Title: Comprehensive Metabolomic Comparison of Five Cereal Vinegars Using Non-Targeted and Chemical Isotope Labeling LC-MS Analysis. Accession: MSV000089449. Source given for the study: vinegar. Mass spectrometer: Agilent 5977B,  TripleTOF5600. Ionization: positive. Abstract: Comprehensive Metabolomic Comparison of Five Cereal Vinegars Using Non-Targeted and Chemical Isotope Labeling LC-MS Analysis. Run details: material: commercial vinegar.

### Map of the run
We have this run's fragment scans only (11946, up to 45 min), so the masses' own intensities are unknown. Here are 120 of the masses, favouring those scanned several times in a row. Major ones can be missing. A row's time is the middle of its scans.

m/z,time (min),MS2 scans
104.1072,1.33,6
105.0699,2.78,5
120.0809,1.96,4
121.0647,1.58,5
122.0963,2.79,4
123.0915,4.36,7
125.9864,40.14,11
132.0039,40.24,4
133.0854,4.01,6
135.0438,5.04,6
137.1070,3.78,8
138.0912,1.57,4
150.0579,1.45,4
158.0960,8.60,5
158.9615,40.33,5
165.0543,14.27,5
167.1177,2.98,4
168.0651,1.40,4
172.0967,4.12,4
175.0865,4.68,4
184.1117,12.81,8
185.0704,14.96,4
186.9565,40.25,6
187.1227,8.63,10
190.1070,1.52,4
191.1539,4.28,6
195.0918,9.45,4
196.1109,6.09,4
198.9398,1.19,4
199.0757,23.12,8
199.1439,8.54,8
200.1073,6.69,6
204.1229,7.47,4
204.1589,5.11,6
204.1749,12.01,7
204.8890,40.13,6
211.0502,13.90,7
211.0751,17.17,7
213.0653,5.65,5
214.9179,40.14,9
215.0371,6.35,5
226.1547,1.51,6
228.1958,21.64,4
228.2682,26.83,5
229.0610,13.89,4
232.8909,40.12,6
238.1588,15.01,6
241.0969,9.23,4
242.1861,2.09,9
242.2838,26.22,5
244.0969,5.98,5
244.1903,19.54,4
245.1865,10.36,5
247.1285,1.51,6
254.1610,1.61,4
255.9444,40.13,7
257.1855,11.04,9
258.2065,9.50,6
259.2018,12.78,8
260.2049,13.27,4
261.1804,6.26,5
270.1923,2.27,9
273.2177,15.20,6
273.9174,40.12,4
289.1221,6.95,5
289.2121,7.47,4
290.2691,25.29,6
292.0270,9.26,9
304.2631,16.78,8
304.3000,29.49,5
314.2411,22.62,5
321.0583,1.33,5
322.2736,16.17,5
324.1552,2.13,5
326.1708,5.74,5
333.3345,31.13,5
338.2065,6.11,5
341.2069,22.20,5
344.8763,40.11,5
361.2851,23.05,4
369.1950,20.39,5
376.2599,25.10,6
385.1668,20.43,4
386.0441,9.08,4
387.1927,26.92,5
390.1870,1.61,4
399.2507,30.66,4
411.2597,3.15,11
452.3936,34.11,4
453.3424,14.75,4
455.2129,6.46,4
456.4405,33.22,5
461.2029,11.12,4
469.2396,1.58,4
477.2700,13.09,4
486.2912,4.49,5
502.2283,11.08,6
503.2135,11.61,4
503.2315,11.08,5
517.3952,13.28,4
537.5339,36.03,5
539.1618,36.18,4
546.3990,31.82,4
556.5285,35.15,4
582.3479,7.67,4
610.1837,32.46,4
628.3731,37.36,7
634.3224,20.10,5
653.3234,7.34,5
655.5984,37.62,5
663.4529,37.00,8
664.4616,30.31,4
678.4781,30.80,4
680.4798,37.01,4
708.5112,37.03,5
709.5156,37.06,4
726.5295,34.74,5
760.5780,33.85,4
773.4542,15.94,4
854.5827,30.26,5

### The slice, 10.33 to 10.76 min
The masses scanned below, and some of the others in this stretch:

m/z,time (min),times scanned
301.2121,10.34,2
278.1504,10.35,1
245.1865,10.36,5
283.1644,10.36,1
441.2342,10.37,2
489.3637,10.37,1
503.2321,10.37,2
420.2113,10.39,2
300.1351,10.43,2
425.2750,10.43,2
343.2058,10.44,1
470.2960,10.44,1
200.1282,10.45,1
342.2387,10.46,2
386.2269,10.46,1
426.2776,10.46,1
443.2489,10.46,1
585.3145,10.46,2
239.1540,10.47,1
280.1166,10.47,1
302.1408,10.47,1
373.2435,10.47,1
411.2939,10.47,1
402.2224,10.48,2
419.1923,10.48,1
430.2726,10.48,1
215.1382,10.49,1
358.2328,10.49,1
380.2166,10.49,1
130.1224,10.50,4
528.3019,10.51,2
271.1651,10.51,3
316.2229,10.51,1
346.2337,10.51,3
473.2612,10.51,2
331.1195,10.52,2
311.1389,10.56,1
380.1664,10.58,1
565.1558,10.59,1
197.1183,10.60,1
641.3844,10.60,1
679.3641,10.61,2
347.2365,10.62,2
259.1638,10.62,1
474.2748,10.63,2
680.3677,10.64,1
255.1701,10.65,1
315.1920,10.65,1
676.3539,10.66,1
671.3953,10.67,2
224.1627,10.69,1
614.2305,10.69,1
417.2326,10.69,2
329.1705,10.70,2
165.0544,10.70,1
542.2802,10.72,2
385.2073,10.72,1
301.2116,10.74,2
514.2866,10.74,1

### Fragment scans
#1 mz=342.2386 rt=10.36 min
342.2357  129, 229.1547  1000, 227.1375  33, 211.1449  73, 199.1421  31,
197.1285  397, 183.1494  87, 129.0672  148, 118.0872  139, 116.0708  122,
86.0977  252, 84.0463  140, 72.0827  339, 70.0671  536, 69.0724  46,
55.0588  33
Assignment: Likely formula C17H31N3O4 ([M+H]+, ion C17H32N3O4+).
Peak formulas, by exact mass: 342.2357 = precursor | 229.1547 = C11H21N2O3+ | 211.1449 = C11H19N2O2+ | 197.1285 = C10H17N2O2+ | 183.1494 = C10H19N2O+ | 129.0672 = C5H9N2O2+ | 118.0872 = C5H12NO2+ | 116.0708 = C5H10NO2+ | 86.0977 = C5H12N+
Chance of each structure for C17H31N3O4 [M+H]+: diprotin A, CCC(C)C(N)C(=O)N1CCCC1C(=O)NC(C(=O)O)C(C)CC 0.24 | none of these 0.76

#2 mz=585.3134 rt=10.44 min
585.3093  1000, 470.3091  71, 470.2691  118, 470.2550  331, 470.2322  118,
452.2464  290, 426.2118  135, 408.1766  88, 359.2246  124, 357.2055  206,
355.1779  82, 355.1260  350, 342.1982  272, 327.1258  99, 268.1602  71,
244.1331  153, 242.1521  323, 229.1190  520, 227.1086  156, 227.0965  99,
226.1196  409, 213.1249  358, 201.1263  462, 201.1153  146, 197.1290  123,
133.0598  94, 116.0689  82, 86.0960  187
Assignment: Low-mass fragments fit 86.0960 C5H12N+. Often a marker: 86.0960 (leucine or isoleucine immonium); isomers are possible. Formula: undetermined. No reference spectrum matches.

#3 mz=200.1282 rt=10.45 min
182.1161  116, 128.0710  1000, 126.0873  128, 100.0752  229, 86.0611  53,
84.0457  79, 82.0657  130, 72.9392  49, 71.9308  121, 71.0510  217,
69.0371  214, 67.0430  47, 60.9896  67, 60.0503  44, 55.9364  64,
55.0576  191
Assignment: Tentative composition C10H18NO3+. Another ion of the same compound would help confirm this.
Peak formulas, by exact mass: 128.0710 = C6H10NO2+ loss of C4H8O | 100.0752 = C5H10NO+ | 86.0611 = C4H8NO+ | 84.0457 = C4H6NO+ | 82.0657 = C5H8N+

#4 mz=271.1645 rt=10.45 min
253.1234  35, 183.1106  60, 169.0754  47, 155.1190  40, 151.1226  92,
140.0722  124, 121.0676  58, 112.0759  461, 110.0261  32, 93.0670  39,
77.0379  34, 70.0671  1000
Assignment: Tentative composition C13H23N2O4+. A better scan would help confirm this. Much of the strong signal is not assigned to this ion.

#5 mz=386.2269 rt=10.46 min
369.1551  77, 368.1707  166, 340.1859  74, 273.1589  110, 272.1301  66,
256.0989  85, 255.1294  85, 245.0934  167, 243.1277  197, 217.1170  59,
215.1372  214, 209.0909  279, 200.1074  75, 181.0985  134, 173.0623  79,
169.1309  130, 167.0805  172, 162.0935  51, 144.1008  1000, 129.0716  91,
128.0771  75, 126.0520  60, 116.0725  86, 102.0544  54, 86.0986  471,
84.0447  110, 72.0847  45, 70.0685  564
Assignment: Tentative composition C18H32N3O6+.

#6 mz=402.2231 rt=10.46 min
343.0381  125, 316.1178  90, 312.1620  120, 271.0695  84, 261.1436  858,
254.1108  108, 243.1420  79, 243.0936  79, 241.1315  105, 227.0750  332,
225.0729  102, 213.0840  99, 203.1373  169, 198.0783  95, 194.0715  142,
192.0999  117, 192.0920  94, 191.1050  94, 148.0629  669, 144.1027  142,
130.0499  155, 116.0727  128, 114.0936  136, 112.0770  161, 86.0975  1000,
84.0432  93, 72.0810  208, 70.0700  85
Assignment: Low-mass fragments fit 130.0499 C5H8NO3+, 112.0770 C6H10NO+, 86.0975 C5H12N+, 72.0810 C4H10N+. Often a marker: 86.0975 (leucine or isoleucine immonium); isomers are possible. Formula candidates: C18H32N3O7+, score 0.08. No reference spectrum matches.

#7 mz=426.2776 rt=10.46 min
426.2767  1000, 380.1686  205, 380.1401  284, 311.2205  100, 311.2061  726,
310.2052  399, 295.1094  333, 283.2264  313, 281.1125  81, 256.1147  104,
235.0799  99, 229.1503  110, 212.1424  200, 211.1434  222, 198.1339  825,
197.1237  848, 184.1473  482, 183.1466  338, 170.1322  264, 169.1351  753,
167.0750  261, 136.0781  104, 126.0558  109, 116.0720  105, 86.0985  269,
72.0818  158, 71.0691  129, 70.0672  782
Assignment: Tentative composition C21H37N4O5+. The selected precursor is its M+1 isotope peak.

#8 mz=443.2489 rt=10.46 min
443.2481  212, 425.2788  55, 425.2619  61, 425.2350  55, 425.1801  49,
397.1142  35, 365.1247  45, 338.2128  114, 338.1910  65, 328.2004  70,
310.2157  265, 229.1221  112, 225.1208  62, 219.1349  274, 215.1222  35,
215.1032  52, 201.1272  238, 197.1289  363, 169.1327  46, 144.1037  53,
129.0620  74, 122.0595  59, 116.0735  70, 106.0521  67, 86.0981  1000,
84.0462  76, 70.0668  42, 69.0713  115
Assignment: Ion formula C20H35N4O7+; adduct and structure open.
Peak formulas, by exact mass: 443.2481 = precursor | 338.1910 = C13H28N3O7+ | 229.1221 = C15H17O2+ | 225.1208 = C6H17N4O5+ | 219.1349 = C9H19N2O4+ | 215.1032 = C9H15N2O4+ | 201.1272 = C14H17O+ | 197.1289 = C10H17N2O2+ | 122.0595 = C7H8NO+

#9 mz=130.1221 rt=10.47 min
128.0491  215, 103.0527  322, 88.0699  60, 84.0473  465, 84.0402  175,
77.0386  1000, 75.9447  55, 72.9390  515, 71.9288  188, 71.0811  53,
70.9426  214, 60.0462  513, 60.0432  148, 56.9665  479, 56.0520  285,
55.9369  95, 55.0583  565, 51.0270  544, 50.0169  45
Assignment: Tentative composition C7H16NO+. Much of the strong signal is not assigned to this ion.

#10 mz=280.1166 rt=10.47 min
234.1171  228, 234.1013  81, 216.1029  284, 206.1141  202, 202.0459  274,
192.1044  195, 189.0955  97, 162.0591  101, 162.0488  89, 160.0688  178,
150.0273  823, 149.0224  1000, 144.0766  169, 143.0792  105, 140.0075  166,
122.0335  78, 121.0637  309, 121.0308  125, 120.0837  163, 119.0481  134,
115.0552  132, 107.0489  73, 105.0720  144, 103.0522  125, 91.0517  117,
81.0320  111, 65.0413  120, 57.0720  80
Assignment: Losses from the precursor: CH2O2 + H2O to 216.1029. Low-mass fragments fit 144.0766 C5H10N3O2+, 115.0552 C9H7+. Formula: undetermined. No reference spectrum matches.

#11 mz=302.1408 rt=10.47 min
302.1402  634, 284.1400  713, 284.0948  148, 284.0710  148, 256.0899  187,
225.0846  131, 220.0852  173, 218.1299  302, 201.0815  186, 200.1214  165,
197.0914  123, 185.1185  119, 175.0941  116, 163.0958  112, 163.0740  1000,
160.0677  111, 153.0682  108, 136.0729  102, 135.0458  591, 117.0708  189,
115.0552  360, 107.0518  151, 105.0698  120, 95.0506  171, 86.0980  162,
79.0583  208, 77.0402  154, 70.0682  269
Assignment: Low-mass fragments fit 117.0708 C9H9+, 115.0552 C9H7+, 105.0698 C8H9+. Formula: undetermined. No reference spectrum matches.

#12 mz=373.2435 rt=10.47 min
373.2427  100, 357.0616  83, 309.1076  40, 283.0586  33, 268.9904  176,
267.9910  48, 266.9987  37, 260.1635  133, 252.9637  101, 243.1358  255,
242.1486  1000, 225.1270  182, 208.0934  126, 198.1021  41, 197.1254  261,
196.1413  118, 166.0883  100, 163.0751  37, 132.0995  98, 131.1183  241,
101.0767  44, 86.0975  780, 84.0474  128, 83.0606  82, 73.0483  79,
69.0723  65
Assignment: Likely formula C17H32N4O5 ([M+H]+, ion C17H33N4O5+). A better scan would help confirm this.
Peak formulas, by exact mass: 373.2427 = precursor | 243.1358 = C11H19N2O4+ | 208.0934 = C6H14N3O5+ | 198.1021 = C12H12N3+ | 197.1254 = C5H17N4O4+ | 131.1183 = C6H15N2O+ | 86.0975 = C5H12N+ | 83.0606 = C4H7N2+
Chance of each structure for C17H32N4O5 [M+H]+: Ile-Gln-Ile, CCC(C)C(N)C(=O)NC(CCC(N)=O)C(=O)NC(C(=O)O)C(C)CC 0.09 | Ile-Gln-Leu, CCC(C)C(N)C(=O)NC(CCC(N)=O)C(=O)NC(CC(C)C)C(=O)O 0.08 | Leu-Gln-Leu, CC(C)CC(N)C(=O)NC(CCC(N)=O)C(=O)NC(CC(C)C)C(=O)O 0.08 | Leu-Gln-Ile, CCC(C)C(NC(=O)C(CCC(N)=O)NC(=O)C(N)CC(C)C)C(=O)O 0.07 | Gln-Ile-Ile, CCC(C)C(NC(=O)C(NC(=O)C(N)CCC(N)=O)C(C)CC)C(=O)O 0.05 | none of these 0.63

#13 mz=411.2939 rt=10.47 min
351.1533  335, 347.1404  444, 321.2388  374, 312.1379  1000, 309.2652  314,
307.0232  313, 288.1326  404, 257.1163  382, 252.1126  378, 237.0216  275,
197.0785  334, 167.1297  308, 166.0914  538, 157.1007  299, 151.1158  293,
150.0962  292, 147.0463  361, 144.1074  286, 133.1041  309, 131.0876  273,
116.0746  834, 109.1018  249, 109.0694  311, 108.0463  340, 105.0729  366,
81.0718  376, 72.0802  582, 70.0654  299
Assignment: Low-mass fragments fit 109.1018 C8H13+, 72.0802 C4H10N+, 70.0654 C4H8N+. Often a marker: 70.0654 (proline immonium); isomers are possible. Formula: undetermined. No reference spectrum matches.

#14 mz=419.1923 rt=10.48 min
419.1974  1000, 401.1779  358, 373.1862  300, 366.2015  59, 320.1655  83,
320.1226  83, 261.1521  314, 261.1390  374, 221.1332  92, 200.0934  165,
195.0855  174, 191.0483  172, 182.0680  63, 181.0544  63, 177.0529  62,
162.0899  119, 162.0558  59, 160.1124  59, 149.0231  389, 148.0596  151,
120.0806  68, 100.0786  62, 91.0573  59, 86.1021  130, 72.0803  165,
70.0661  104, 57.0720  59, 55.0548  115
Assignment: Low-mass fragments fit 160.1124 C11H14N+, 120.0806 C8H10N+, 72.0803 C4H10N+, 70.0661 C4H8N+, 55.0548 C4H7+. Often a marker: 120.0806 (phenylalanine immonium), 70.0661 (proline immonium); isomers are possible. Formula: undetermined. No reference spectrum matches.

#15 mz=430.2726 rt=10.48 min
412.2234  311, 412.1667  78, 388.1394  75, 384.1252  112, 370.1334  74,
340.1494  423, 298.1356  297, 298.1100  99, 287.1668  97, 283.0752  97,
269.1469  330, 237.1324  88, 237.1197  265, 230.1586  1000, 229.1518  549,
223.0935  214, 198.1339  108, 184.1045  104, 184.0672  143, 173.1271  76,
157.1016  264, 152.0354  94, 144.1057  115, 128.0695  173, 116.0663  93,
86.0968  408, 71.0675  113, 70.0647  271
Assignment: Low-mass fragments fit 157.1016 C12H13+, 86.0968 C5H12N+, 70.0647 C4H8N+. Often a marker: 86.0968 (leucine or isoleucine immonium), 70.0647 (proline immonium); isomers are possible. Formula: undetermined. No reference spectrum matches.

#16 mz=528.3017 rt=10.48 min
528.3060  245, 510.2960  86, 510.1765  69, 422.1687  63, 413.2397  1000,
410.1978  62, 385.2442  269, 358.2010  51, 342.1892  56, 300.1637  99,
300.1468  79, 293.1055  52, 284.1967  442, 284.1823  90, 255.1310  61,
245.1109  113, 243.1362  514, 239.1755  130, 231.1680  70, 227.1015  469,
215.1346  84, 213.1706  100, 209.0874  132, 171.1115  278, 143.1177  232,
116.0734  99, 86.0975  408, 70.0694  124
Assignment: Likely formula C24H41N5O8 ([M+H]+, ion C24H42N5O8+).
Peak formulas, by exact mass: 528.3060 = precursor | 510.2960 = C24H40N5O7+ loss of H2O | 413.2397 = C19H33N4O6+ | 385.2442 = C18H33N4O5+ | 358.2010 = C21H28NO4+ | 342.1892 = C12H28N3O8+ | 300.1468 = C14H22NO6+ | 284.1967 = C14H26N3O3+ | 284.1823 = C10H26N3O6+ | 255.1310 = C7H19N4O6+ | 245.1109 = C5H17N4O7+ | 243.1362 = C11H19N2O4+ | 239.1755 = C13H23N2O2+ | 213.1706 = C10H21N4O+ | 209.0874 = C5H13N4O5+ | 143.1177 = C7H15N2O+ | 86.0975 = C5H12N+

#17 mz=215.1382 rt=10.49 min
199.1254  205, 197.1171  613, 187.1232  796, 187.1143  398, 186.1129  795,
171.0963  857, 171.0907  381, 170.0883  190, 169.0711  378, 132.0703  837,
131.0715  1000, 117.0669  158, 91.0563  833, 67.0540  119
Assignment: Low-mass fragments fit 67.0540 C5H7+. Formula: undetermined. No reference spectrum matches.

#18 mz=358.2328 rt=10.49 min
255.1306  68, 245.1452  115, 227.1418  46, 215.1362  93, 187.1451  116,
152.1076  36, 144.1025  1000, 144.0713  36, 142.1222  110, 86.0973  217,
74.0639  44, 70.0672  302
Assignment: Likely formula C17H31N3O5 ([M+H]+, ion C17H32N3O5+). A better scan would help confirm this.
Peak formulas, by exact mass: 187.1451 = C9H19N2O2+ | 144.1025 = C7H14NO2+ | 142.1222 = C8H16NO+ | 86.0973 = C5H12N+
Chance of each structure for C17H31N3O5 [M+H]+: CCC(C)C(N)C(=O)N1CCCC1C(=O)NC(C(=O)O)C(CC)CO (in silico) 0.08 | CCOC(=O)C(NC(=O)C1CCCN1C(=O)C(N)C(C)CC)C(C)O (in silico) 0.04 | none of these 0.88

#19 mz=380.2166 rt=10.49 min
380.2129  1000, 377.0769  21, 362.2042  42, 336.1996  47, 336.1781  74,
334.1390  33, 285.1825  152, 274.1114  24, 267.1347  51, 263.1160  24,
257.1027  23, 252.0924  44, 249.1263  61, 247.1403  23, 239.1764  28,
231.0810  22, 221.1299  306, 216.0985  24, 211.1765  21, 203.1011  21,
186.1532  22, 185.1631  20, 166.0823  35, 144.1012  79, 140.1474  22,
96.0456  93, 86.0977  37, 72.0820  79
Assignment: Low-mass fragments fit 96.0456 C5H6NO+, 86.0977 C5H12N+, 72.0820 C4H10N+. Formula candidates: C19H30N3O5+, score 0.41. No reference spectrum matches.

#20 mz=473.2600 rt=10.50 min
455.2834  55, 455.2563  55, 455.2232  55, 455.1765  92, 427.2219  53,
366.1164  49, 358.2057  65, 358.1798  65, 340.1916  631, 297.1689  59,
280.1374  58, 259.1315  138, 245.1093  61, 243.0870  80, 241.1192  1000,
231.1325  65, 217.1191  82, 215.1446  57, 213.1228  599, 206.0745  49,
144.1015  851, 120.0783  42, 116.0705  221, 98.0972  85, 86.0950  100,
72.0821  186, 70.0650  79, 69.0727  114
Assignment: Low-mass fragments fit 116.0705 C5H10NO2+, 98.0972 C6H12N+, 70.0650 C4H8N+. Formula: undetermined. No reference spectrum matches.

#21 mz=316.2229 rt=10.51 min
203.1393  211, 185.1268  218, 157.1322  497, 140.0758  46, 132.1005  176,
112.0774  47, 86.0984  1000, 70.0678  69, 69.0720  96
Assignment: Ion formula C15H30N3O4+; adduct and structure open. A better scan would help confirm this.

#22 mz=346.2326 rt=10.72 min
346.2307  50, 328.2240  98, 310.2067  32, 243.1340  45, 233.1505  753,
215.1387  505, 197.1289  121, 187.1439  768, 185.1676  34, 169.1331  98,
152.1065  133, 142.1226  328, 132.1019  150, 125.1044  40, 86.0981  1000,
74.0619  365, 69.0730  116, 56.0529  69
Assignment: Ion formula C16H32N3O5+; adduct and structure open.
Peak formulas, by exact mass: 346.2307 = precursor | 328.2240 = C16H30N3O4+ loss of H2O | 243.1340 = C11H19N2O4+ | 233.1505 = C10H21N2O4+ | 215.1387 = C10H19N2O3+ | 197.1289 = C10H17N2O2+ | 187.1439 = C9H19N2O2+ | 169.1331 = C9H17N2O+ | 152.1065 = C9H14NO+ | 142.1226 = C8H16NO+ | 132.1019 = C6H14NO2+

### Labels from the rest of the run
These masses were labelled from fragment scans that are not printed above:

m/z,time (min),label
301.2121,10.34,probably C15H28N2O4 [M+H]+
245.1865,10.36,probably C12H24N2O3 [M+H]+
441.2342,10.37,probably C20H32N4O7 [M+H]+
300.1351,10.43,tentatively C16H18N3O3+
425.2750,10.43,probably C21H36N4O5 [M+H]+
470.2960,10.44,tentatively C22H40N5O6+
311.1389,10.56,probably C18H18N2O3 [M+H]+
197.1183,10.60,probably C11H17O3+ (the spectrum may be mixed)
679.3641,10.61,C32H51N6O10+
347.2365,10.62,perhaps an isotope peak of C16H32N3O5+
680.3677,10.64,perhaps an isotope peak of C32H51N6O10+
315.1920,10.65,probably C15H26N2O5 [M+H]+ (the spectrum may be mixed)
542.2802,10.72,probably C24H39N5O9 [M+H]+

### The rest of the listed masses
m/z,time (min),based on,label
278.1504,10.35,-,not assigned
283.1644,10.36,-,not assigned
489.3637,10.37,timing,probably [2M+H]+ of the molecule that gives 245.1865 (C12H24N2O3)
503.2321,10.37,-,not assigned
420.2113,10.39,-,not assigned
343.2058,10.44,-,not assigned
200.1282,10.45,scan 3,tentatively C10H18NO3+
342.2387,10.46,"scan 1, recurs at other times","probably C17H31N3O4 [M+H]+ (perhaps background, or a peak's tail)"
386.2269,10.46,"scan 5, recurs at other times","tentatively C18H32N3O6+ (perhaps background, or a peak's tail)"
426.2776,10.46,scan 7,perhaps an isotope peak of C21H37N4O5+
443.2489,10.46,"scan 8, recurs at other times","C20H35N4O7+ (perhaps background, or a peak's tail)"
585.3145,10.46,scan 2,not assigned
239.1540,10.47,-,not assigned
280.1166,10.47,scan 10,not assigned
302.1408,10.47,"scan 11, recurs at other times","not assigned (perhaps background, or a peak's tail)"
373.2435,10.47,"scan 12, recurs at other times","probably C17H32N4O5 [M+H]+ (perhaps background, or a peak's tail)"
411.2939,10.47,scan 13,not assigned
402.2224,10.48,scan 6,not assigned
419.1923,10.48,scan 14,not assigned
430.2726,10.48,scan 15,not assigned
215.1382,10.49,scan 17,not assigned
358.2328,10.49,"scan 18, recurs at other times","probably C17H31N3O5 [M+H]+ (perhaps background, or a peak's tail)"
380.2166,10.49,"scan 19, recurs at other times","not assigned (perhaps background, or a peak's tail)"
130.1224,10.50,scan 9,tentatively C7H16NO+ (the spectrum may be mixed)
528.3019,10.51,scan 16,probably C24H41N5O8 [M+H]+
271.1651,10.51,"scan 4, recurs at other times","tentatively C13H23N2O4+ (the spectrum may be mixed) (perhaps background, or a peak's tail)"
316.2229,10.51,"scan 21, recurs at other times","probably C15H30N3O4+ (perhaps background, or a peak's tail)"
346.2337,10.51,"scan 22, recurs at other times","C16H32N3O5+ (perhaps background, or a peak's tail)"
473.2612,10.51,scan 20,not assigned
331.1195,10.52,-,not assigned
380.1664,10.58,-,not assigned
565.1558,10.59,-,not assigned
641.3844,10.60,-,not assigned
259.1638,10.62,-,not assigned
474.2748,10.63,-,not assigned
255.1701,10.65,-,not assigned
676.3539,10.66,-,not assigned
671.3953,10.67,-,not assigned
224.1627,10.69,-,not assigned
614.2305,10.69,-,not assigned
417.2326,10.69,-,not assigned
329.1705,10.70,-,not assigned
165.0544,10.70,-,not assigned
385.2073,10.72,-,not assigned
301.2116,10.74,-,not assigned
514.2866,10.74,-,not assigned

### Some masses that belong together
- At 10.36 min, 2 masses probably come from one molecule, C12H24N2O3: 245.1865 [M+H]+ and 489.3637 [2M+H]+.